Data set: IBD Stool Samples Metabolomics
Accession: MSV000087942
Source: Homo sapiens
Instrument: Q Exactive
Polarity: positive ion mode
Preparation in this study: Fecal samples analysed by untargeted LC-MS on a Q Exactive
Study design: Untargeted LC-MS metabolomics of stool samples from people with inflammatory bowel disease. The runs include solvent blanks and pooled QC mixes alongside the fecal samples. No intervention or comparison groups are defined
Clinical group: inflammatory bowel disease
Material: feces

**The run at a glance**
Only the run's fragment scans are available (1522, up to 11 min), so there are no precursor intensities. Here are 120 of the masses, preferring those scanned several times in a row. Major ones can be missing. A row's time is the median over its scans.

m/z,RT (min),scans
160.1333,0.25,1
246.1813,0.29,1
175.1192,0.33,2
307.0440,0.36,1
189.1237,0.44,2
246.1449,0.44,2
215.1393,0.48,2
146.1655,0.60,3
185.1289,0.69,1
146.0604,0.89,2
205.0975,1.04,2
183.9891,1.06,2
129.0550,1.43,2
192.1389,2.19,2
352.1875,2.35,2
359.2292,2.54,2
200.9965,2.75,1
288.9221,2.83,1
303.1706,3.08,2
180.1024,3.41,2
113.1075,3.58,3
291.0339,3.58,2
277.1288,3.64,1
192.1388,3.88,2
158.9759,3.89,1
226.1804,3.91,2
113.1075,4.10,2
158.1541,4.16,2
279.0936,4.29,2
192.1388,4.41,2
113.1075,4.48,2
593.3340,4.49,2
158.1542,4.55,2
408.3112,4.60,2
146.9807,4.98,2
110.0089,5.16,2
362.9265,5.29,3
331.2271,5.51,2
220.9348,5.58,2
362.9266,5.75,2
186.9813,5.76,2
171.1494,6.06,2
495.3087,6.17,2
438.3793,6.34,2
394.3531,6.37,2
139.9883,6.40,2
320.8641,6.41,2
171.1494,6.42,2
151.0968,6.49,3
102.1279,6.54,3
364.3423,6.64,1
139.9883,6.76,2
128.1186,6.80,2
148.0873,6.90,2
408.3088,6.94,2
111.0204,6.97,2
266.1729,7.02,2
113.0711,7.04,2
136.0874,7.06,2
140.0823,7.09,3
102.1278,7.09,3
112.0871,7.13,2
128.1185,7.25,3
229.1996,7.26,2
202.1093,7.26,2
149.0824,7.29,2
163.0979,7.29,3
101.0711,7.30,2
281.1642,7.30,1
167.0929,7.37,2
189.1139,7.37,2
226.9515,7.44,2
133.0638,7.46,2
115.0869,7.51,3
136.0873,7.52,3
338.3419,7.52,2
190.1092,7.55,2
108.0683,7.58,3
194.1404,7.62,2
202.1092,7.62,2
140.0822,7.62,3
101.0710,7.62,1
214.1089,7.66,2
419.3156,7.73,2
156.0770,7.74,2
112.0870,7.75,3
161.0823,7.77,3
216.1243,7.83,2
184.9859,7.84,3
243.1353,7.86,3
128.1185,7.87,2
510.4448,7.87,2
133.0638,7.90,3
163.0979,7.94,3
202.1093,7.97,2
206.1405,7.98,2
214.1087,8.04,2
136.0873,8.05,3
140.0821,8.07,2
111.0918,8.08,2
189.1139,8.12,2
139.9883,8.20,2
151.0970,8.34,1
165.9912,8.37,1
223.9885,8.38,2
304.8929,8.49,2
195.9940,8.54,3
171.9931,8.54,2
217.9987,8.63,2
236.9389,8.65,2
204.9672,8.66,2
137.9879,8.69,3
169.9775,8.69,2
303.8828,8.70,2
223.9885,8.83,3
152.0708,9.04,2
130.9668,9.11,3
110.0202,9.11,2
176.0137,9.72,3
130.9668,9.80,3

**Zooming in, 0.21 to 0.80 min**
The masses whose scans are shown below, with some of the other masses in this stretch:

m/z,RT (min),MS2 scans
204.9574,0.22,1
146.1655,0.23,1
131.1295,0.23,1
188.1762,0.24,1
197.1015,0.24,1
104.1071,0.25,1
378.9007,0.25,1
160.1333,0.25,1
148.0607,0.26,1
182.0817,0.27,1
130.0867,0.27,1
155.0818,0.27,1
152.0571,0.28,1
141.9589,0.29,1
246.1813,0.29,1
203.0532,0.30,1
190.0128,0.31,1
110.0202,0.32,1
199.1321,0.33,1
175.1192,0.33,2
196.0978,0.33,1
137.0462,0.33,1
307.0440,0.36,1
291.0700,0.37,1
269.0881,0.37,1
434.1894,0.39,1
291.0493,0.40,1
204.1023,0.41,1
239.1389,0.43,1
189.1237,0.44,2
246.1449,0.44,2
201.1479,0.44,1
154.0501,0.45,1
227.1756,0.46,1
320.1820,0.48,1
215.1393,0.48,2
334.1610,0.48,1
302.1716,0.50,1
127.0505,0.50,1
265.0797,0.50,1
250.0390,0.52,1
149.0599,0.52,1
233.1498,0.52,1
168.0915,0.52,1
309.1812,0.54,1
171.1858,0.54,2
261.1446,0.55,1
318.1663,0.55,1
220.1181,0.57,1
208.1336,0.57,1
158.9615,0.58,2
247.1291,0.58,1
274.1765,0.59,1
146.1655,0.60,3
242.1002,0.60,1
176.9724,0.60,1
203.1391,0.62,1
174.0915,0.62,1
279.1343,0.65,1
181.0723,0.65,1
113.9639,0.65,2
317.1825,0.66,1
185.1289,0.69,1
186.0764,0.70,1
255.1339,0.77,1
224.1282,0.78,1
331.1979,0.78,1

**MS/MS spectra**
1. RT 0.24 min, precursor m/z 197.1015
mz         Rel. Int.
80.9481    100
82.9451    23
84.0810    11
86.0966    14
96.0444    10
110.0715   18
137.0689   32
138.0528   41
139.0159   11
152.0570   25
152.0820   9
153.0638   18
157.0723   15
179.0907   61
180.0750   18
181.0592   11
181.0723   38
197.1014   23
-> C6H14N4NaO2+; most likely C6H14N4O2 as [M+Na]+. No structure assigned.

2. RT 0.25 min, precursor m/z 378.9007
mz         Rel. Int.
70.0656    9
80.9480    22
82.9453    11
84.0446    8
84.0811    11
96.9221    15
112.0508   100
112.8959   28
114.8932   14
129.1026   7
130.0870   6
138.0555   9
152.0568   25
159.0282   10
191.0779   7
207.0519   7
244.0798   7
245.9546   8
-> Fragments with one fitting formula: 138.0555 C7H8NO2+, 130.0870 C6H12NO2+, 129.1026 C6H13N2O+, 112.0508 C4H6N3O+, 84.0811 C5H10N+, 84.0446 C4H6NO+, 70.0656 C4H8N+.

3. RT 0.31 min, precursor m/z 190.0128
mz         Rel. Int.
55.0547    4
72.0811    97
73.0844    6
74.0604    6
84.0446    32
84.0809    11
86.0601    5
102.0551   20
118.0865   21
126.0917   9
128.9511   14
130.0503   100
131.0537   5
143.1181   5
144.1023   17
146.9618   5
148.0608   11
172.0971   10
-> Tentative composition C5H5KN5O+. Another ion of the same compound would help confirm this. Some main peaks are unassigned, so the spectrum may be mixed.

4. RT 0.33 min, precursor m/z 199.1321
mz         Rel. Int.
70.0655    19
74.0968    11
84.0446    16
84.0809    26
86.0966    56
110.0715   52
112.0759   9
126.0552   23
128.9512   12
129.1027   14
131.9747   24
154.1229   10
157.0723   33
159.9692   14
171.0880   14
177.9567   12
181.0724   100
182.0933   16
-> Fragments with one fitting formula: 154.1229 C9H16NO+, 129.1027 C6H13N2O+, 126.0552 C6H8NO2+, 110.0715 C5H8N3+, 74.0968 C4H12N+. Often a marker: 110.0715 (histidine immonium); isomers are possible.

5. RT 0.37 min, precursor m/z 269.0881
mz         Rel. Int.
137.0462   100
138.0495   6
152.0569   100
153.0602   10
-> [M+H]+ of C10H12N4O5, probably Inosine, O=c1nc[nH]c2c1ncn2C1OC(CO)C(O)C1O.

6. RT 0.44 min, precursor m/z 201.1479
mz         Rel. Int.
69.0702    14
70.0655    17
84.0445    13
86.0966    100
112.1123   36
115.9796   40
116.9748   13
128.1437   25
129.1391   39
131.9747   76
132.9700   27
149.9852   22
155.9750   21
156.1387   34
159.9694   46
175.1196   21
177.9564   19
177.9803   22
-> Fragments with one fitting formula: 156.1387 C9H18NO+, 129.1391 C7H17N2+, 128.1437 C8H18N+, 69.0702 C5H9+.

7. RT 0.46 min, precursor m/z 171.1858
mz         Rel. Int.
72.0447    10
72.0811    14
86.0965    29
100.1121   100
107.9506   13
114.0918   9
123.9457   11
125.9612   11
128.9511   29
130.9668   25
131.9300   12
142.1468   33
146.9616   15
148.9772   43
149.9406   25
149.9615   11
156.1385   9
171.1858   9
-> C10H23N2+; most likely C10H22N2 as [M+H]+. No structure assigned. Some main peaks are unassigned, so the spectrum may be mixed.

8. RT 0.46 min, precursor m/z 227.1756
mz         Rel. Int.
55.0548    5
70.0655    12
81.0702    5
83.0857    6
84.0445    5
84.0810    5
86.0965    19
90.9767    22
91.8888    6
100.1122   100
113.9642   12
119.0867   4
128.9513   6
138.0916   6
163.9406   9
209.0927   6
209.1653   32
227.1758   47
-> Tentative composition C12H23N2O2+. Confidence 0.81.
Possible structures for C12H22N2O2 [M+H]+ (probability):
  1,8-diazacyclotetradecane-2,7-dione, O=C1CCCCC(=O)NCCCCCCN1, p=23%
  none of these, p=77%
Peak assignments:
  m/z 227.1758 precursor
  m/z 209.1653 C12H21N2O+ loss of H2O
  m/z 138.0916 C8H12NO+ loss of C4H11NO
  m/z 119.0867 C9H11+
  m/z 100.1122 C6H14N+
  m/z 86.0965 C5H12N+
  m/z 84.0810 C5H10N+
  m/z 84.0445 C4H6NO+
  m/z 83.0857 C6H11+
  m/z 81.0702 C6H9+
  m/z 70.0655 C4H8N+
  m/z 55.0548 C4H7+

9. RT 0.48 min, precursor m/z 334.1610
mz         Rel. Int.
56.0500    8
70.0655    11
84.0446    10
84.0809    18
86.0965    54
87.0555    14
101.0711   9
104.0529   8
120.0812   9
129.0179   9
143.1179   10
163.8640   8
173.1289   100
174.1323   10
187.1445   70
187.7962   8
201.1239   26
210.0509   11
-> C13H24N3O7+; most likely C13H23N3O7 as [M+H]+. No structure assigned. Confidence 0.90. Likely class: Polypeptides. A better scan would help confirm this.
Possible structures for C13H23N3O7 [M+H]+ (probability):
  Ser-Leu-Asp, CC(C)CC(NC(=O)C(N)CO)C(=O)NC(CC(=O)O)C(=O)O, p=9%
  Ser-Ile-Asp, CCC(C)C(NC(=O)C(N)CO)C(=O)NC(CC(=O)O)C(=O)O, p=3%
  none of these, p=88%
Peak assignments:
  m/z 201.1239 C9H17N2O3+
  m/z 187.1445 C9H19N2O2+
  m/z 173.1289 C8H17N2O2+
  m/z 143.1179 C7H15N2O+
  m/z 129.0179 C5H5O4+
  m/z 120.0812 C8H10N+
  m/z 101.0711 C4H9N2O+
  m/z 87.0555 C3H7N2O+
  m/z 86.0965 C5H12N+
  m/z 84.0809 C5H10N+
  m/z 84.0446 C4H6NO+
  m/z 70.0655 C4H8N+
  m/z 56.0500 C3H6N+

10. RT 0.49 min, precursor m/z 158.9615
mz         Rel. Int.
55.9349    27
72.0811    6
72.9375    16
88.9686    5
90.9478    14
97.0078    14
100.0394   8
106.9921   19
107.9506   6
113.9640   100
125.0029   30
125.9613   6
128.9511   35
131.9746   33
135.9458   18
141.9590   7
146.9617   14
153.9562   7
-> Reads as salt cluster ion. Confidence 0.80.

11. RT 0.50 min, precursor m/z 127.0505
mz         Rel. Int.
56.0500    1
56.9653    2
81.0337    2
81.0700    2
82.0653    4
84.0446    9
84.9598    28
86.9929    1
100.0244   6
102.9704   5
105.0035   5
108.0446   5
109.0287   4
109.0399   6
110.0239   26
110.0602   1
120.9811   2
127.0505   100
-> [M+H]+ of C5H6N2O2, probably Thymine, Cc1cnc(O)nc1O.

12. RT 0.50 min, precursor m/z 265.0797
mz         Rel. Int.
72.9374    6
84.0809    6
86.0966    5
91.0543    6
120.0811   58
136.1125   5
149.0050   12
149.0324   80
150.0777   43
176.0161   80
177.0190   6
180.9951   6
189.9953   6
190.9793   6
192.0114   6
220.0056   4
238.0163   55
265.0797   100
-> The ion is C10H14N2NaO5+.

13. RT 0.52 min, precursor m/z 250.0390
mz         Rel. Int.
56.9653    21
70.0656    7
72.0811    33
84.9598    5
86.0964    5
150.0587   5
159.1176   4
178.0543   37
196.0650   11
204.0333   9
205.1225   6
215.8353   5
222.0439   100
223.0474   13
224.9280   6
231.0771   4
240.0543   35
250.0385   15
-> Reads as calcium adduct ion (CaC10H12NO4+). Confidence 0.67.

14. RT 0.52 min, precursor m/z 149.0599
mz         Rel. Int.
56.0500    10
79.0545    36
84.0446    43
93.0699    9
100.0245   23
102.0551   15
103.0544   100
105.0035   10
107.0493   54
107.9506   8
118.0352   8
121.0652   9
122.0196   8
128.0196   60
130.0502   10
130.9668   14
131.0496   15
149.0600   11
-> C9H9O2+; most likely C9H8O2 as [M+H]+. No structure assigned. Confidence 0.81.
Possible structures (probability):
  O=C(O)CC(O)c1ccccc1 as [M+H-H2O]+, p=16%
  3-Isochromanone, O=C1Cc2ccccc2CO1 as [M+H]+, p=3%
  none of these, p=81%
Peak assignments:
  m/z 149.0600 precursor
  m/z 131.0496 C9H7O+ loss of H2O
  m/z 121.0652 C8H9O+ loss of CO
  m/z 107.0493 C7H7O+ loss of C2H2O
  m/z 103.0544 C8H7+ loss of CH2O2
  m/z 93.0699 C7H9+ loss of C2O2
  m/z 79.0545 C6H7+ loss of C3H2O2

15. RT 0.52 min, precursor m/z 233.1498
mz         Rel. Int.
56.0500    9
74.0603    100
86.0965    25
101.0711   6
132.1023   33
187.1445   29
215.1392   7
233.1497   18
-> C10H21N2O4+; most likely C10H20N2O4 as [M+H]+. No structure assigned. Confidence 0.99. Likely class: Carboxylic acids and derivatives.
Peak assignments:
  m/z 233.1497 precursor
  m/z 215.1392 C10H19N2O3+ loss of H2O
  m/z 187.1445 C9H19N2O2+ loss of CH2O2
  m/z 132.1023 C6H14NO2+
  m/z 101.0711 C4H9N2O+
  m/z 86.0965 C5H12N+
  m/z 74.0603 C3H8NO+
  m/z 56.0500 C3H6N+

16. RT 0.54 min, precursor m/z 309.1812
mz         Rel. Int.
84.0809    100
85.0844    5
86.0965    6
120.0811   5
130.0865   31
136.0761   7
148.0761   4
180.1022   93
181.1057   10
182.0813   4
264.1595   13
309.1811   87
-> Tentative composition C16H25N2O4+. Confidence 0.68.
Peak assignments:
  m/z 309.1811 precursor
  m/z 264.1595 C15H22NO3+ loss of CH3NO
  m/z 182.0813 C9H12NO3+
  m/z 180.1022 C10H14NO2+
  m/z 148.0761 C9H10NO+
  m/z 136.0761 C8H10NO+
  m/z 130.0865 C6H12NO2+
  m/z 120.0811 C8H10N+
  m/z 86.0965 C5H12N+
  m/z 84.0809 C5H10N+

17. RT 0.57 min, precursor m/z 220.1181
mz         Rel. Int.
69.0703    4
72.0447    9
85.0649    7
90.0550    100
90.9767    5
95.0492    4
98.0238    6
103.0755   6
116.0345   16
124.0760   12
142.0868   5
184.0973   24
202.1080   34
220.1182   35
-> C9H17NO5, seen as [M+H]+. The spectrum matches pantothenic acid, CC(C)(CO)C(O)C(=O)NCCC(=O)O (MSI level 2). Class: Organooxygen compounds.
Peak assignments:
  m/z 220.1182 precursor
  m/z 202.1080 C9H16NO4+ loss of H2O
  m/z 184.0973 C9H14NO3+ loss of 2 H2O
  m/z 142.0868 C7H12NO2+ loss of C2H6O3
  m/z 124.0760 C7H10NO+
  m/z 116.0345 C4H6NO3+ (*C(=O)NCCC(=O)O)
  m/z 103.0755 C5H11O2+ (*C(O)C(C)(C)CO)
  m/z 98.0238 C4H4NO2+
  m/z 95.0492 C6H7O+
  m/z 90.0550 C3H8NO2+
  m/z 85.0649 C5H9O+
  m/z 72.0447 C3H6NO+
  m/z 69.0703 C5H9+

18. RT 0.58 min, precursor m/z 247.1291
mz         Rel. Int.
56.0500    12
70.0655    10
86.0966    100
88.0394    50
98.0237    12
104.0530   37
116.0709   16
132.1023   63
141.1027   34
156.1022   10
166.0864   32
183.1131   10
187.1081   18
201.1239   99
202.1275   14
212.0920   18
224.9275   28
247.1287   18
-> C10H19N2O5+; most likely C10H18N2O5 as [M+H]+. No structure assigned. Confidence 0.97. Likely class: Carboxylic acids and derivatives.
Peak assignments:
  m/z 247.1287 precursor
  m/z 212.0920 C10H14NO4+ loss of H2O + NH3
  m/z 201.1239 C9H17N2O3+ loss of CH2O2
  m/z 187.1081 C8H15N2O3+ loss of C2H4O2
  m/z 183.1131 C9H15N2O2+ loss of CH2O2 + H2O
  m/z 166.0864 C9H12NO2+
  m/z 156.1022 C8H14NO2+ loss of C2H5NO3
  m/z 141.1027 C7H13N2O+
  m/z 132.1023 C6H14NO2+
  m/z 116.0709 C5H10NO2+
  m/z 98.0237 C4H4NO2+
  m/z 88.0394 C3H6NO2+
  m/z 86.0966 C5H12N+
  m/z 70.0655 C4H8N+
  m/z 56.0500 C3H6N+

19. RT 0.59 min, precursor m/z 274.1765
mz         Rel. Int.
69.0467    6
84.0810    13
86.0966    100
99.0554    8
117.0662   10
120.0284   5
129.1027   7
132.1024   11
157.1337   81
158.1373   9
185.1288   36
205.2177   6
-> C12H24N3O4+; most likely C12H23N3O4 as [M+H]+. No structure assigned. Confidence 0.96. Likely class: Polypeptides.
Possible structures for C12H23N3O4 [M+H]+ (probability):
  Ile-Ala-Ala, CCC(C)C(N)C(=O)NC(C)C(=O)NC(C)C(=O)O, p=13%
  Leu-Ala-Ala, CC(C)CC(N)C(=O)NC(C)C(=O)NC(C)C(=O)O, p=7%
  Ala-Ile-Ala, CCC(C)C(NC(=O)C(C)N)C(=O)NC(C)C(=O)O, p=5%
  Ala-Leu-Ala, CC(C)CC(NC(=O)C(C)N)C(=O)NC(C)C(=O)O, p=3%
  none of these, p=72%
Peak assignments:
  m/z 185.1288 C9H17N2O2+ loss of C3H7NO2
  m/z 157.1337 C8H17N2O+
  m/z 132.1024 C6H14NO2+
  m/z 129.1027 C6H13N2O+
  m/z 120.0284 C3H6NO4+
  m/z 117.0662 C4H9N2O2+
  m/z 99.0554 C4H7N2O+
  m/z 86.0966 C5H12N+
  m/z 84.0810 C5H10N+

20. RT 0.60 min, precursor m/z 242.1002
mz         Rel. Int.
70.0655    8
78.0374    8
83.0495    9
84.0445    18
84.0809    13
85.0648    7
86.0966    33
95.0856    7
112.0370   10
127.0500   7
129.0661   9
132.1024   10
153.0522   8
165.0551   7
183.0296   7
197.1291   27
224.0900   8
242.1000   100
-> Elutes with scan 17, and together they fit one molecule, C9H17NO5, as [M+H]+ there and [M+Na]+ here. Tentatively pantothenic acid, CC(C)(CO)C(O)C(=O)NCCC(=O)O (C9H17NO5, [M+Na]+). Confidence 0.57.
Possible structures for C9H17NO5 [M+Na]+ (probability):
  pantothenic acid, CC(C)(CO)C(O)C(=O)NCCC(=O)O, p=57%
  none of these, p=43%
Peak assignments:
  m/z 242.1000 precursor
  m/z 224.0900 C9H15NNaO4+ loss of H2O
  m/z 165.0551 C9H9O3+
  m/z 153.0522 C6H10NaO3+ loss of C3H7NO2
  m/z 132.1024 C6H14NO2+
  m/z 112.0370 C3H7NNaO2+
  m/z 95.0856 C7H11+
  m/z 86.0966 C5H12N+
  m/z 85.0648 C5H9O+
  m/z 84.0809 C5H10N+
  m/z 84.0445 C4H6NO+
  m/z 83.0495 C5H7O+
  m/z 70.0655 C4H8N+

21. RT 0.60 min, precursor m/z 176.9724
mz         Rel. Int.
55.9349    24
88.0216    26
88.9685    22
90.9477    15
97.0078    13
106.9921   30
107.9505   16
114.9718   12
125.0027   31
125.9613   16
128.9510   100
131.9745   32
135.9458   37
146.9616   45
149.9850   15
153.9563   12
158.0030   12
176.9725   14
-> Reads as inorganic or metal-containing ion. Confidence 0.80.

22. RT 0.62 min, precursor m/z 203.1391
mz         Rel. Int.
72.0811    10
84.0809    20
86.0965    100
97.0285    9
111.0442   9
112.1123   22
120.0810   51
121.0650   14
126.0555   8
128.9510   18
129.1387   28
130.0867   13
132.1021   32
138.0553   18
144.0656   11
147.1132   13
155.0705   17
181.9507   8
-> C9H19N2O3+; most likely C9H18N2O3 as [M+H]+. No structure assigned. Confidence 0.89.
Possible structures for C9H18N2O3 [M+H]+ (probability):
  Ala-Ile, CCC(C)C(NC(=O)C(C)N)C(=O)O, p=9%
  Ala-Leu, CC(C)CC(NC(=O)C(C)N)C(=O)O, p=5%
  none of these, p=86%
Peak assignments:
  m/z 147.1132 C6H15N2O2+ loss of C3H4O
  m/z 144.0656 C6H10NO3+ loss of C3H9N
  m/z 132.1021 C6H14NO2+ loss of C3H5NO
  m/z 130.0867 C6H12NO2+ loss of C3H7NO
  m/z 129.1387 C7H17N2+ loss of C2H2O3
  m/z 126.0555 C6H8NO2+
  m/z 121.0650 C8H9O+
  m/z 120.0810 C8H10N+
  m/z 112.1123 C7H14N+ loss of C2H5NO3
  m/z 111.0442 C6H7O2+
  m/z 97.0285 C5H5O2+
  m/z 86.0965 C5H12N+
  m/z 84.0809 C5H10N+
  m/z 72.0811 C4H10N+

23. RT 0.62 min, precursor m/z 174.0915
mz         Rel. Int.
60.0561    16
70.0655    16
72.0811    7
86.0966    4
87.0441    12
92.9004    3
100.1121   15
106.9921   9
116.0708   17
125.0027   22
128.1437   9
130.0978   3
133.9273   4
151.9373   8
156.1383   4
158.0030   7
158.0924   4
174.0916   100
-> Tentative composition C11H12NO+. A better scan would help confirm this.

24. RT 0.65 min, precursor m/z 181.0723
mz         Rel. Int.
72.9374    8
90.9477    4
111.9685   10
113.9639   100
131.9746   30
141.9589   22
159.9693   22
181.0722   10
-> The ion is C7H9N4O2+. Some main peaks are unassigned, so the spectrum may be mixed.

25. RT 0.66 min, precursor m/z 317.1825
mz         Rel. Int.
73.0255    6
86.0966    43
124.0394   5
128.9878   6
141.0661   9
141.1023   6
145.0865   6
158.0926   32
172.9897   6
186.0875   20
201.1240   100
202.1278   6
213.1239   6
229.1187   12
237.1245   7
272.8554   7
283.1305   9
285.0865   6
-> C13H25N4O5+; most likely C13H24N4O5 as [M+H]+. No structure assigned. Confidence 0.86.
Peak assignments:
  m/z 237.1245 C12H17N2O3+
  m/z 229.1187 C10H17N2O4+ loss of C3H8N2O
  m/z 213.1239 C10H17N2O3+
  m/z 201.1240 C9H17N2O3+
  m/z 186.0875 C7H12N3O3+
  m/z 158.0926 C6H12N3O2+
  m/z 145.0865 C7H13O3+
  m/z 141.1023 C7H13N2O+
  m/z 141.0661 C6H9N2O2+
  m/z 124.0394 C6H6NO2+
  m/z 86.0966 C5H12N+

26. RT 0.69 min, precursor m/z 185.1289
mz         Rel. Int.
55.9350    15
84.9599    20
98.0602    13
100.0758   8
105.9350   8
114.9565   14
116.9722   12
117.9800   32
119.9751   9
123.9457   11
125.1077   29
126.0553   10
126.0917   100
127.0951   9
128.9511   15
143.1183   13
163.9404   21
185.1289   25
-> C9H17N2O2+; most likely C9H16N2O2 as [M+H]+. No structure assigned. Confidence 0.86.
Possible structures for C9H16N2O2 [M+H]+ (probability):
  N-[3-(2-oxopyrrolidin-1-yl)propyl]acetamide, CC(=O)NCCCN1CCCC1=O, p=51%
  none of these, p=49%
Peak assignments:
  m/z 185.1289 precursor
  m/z 143.1183 C7H15N2O+ loss of C2H2O
  m/z 126.0917 C7H12NO+ loss of C2H5NO
  m/z 126.0553 C6H8NO2+ loss of C3H9N
  m/z 125.1077 C7H13N2+ loss of C2H4O2
  m/z 100.0758 C5H10NO+ loss of C4H7NO
  m/z 98.0602 C5H8NO+ loss of C4H9NO

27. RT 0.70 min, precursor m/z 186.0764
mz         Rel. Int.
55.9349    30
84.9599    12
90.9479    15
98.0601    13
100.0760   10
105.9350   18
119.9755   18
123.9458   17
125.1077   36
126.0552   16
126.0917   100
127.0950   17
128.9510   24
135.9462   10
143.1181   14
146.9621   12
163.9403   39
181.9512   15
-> Tentative composition C8H12NO4+. Some main peaks are unassigned, so the spectrum may be mixed.

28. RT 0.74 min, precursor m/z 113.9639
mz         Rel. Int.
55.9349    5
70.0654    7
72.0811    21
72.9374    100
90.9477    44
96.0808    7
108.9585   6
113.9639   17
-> Reads as iron adduct ion (FeC2H4NO+). Confidence 0.97.

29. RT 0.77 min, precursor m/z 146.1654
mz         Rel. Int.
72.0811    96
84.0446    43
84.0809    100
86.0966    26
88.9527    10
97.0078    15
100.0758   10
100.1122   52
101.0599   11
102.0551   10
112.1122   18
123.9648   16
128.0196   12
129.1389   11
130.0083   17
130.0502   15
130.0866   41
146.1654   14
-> [M+H]+ of C7H19N3, probably spermidine, NCCCCNCCCN. Some main peaks are unassigned, so the spectrum may be mixed.

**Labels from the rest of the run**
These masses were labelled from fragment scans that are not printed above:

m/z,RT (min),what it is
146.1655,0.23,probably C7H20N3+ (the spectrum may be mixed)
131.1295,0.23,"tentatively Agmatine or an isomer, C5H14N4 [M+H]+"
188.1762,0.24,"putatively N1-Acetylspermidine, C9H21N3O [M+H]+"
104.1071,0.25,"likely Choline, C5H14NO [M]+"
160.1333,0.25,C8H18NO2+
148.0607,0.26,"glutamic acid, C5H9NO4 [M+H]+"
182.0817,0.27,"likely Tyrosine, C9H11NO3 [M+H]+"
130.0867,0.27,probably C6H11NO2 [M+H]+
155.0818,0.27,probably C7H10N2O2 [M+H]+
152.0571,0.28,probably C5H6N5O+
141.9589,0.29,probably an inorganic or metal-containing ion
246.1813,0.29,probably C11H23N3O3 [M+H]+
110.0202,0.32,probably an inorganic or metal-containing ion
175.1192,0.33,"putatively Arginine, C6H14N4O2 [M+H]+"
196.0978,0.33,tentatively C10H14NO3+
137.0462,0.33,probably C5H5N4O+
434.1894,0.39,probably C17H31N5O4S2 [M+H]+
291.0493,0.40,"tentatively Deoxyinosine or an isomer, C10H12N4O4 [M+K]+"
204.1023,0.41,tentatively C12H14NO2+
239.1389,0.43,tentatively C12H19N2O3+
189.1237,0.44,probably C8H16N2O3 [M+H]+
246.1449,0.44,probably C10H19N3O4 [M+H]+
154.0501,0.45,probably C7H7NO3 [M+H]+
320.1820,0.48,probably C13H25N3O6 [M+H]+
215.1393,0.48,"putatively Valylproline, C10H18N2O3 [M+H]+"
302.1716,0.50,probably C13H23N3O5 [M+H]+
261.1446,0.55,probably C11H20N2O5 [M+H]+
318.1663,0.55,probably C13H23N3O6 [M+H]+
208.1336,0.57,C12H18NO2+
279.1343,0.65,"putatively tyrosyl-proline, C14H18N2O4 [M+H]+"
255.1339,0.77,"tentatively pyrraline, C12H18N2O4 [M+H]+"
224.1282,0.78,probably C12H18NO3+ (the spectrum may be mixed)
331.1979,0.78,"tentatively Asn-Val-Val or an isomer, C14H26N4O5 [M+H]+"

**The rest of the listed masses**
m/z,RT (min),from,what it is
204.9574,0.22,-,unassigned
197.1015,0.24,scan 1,probably C6H14N4O2 [M+Na]+
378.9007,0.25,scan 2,unassigned
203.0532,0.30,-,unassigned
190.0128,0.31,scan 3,tentatively C5H5KN5O+ (the spectrum may be mixed)
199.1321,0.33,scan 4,unassigned
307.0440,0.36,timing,probably [M+K]+ of the molecule that gives 269.0881 (likely Inosine)
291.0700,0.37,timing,probably [M+Na]+ of the molecule that gives 269.0881 (likely Inosine)
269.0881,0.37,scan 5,"likely Inosine, C10H12N4O5 [M+H]+"
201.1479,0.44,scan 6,unassigned
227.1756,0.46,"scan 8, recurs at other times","tentatively C12H23N2O2+ (perhaps background, or a peak's tail)"
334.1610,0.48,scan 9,probably C13H23N3O7 [M+H]+
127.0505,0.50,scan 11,"likely Thymine, C5H6N2O2 [M+H]+"
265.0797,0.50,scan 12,probably C10H14N2NaO5+
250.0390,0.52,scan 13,probably a calcium adduct ion
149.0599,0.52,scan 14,probably C9H8O2 [M+H]+
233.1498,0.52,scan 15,probably C10H20N2O4 [M+H]+
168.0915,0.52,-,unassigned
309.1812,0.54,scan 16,tentatively C16H25N2O4+
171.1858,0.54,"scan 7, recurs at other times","probably C10H22N2 [M+H]+ (the spectrum may be mixed) (perhaps background, or a peak's tail)"
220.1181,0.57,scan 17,"putatively pantothenic acid, C9H17NO5 [M+H]+"
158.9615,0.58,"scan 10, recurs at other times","probably a salt cluster ion (perhaps background, or a peak's tail)"
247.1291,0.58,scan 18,probably C10H18N2O5 [M+H]+
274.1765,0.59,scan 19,probably C12H23N3O4 [M+H]+
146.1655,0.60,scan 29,"likely spermidine, C7H19N3 [M+H]+ (the spectrum may be mixed)"
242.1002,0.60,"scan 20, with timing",probably [M+Na]+ of the molecule that gives 220.1181 (putatively pantothenic acid)
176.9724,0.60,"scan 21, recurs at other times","probably an inorganic or metal-containing ion (perhaps background, or a peak's tail)"
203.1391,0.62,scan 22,probably C9H18N2O3 [M+H]+
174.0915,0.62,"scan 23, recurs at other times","tentatively C11H12NO+ (perhaps background, or a peak's tail)"
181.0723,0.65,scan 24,probably C7H9N4O2+ (the spectrum may be mixed)
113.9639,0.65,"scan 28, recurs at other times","probably an iron adduct ion (perhaps background, or a peak's tail)"
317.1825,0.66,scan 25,probably C13H24N4O5 [M+H]+
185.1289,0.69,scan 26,probably C9H16N2O2 [M+H]+
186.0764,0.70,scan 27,tentatively C8H12NO4+ (the spectrum may be mixed)

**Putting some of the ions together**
- At 0.37 min, 3 masses probably come from one molecule, likely Inosine (C10H12N4O5): 269.0881 [M+H]+, 291.0700 [M+Na]+ and 307.0440 [M+K]+.
- At 0.57 min, 2 masses probably come from one molecule, putatively pantothenic acid (C9H17NO5): 220.1181 [M+H]+ and 242.1002 [M+Na]+.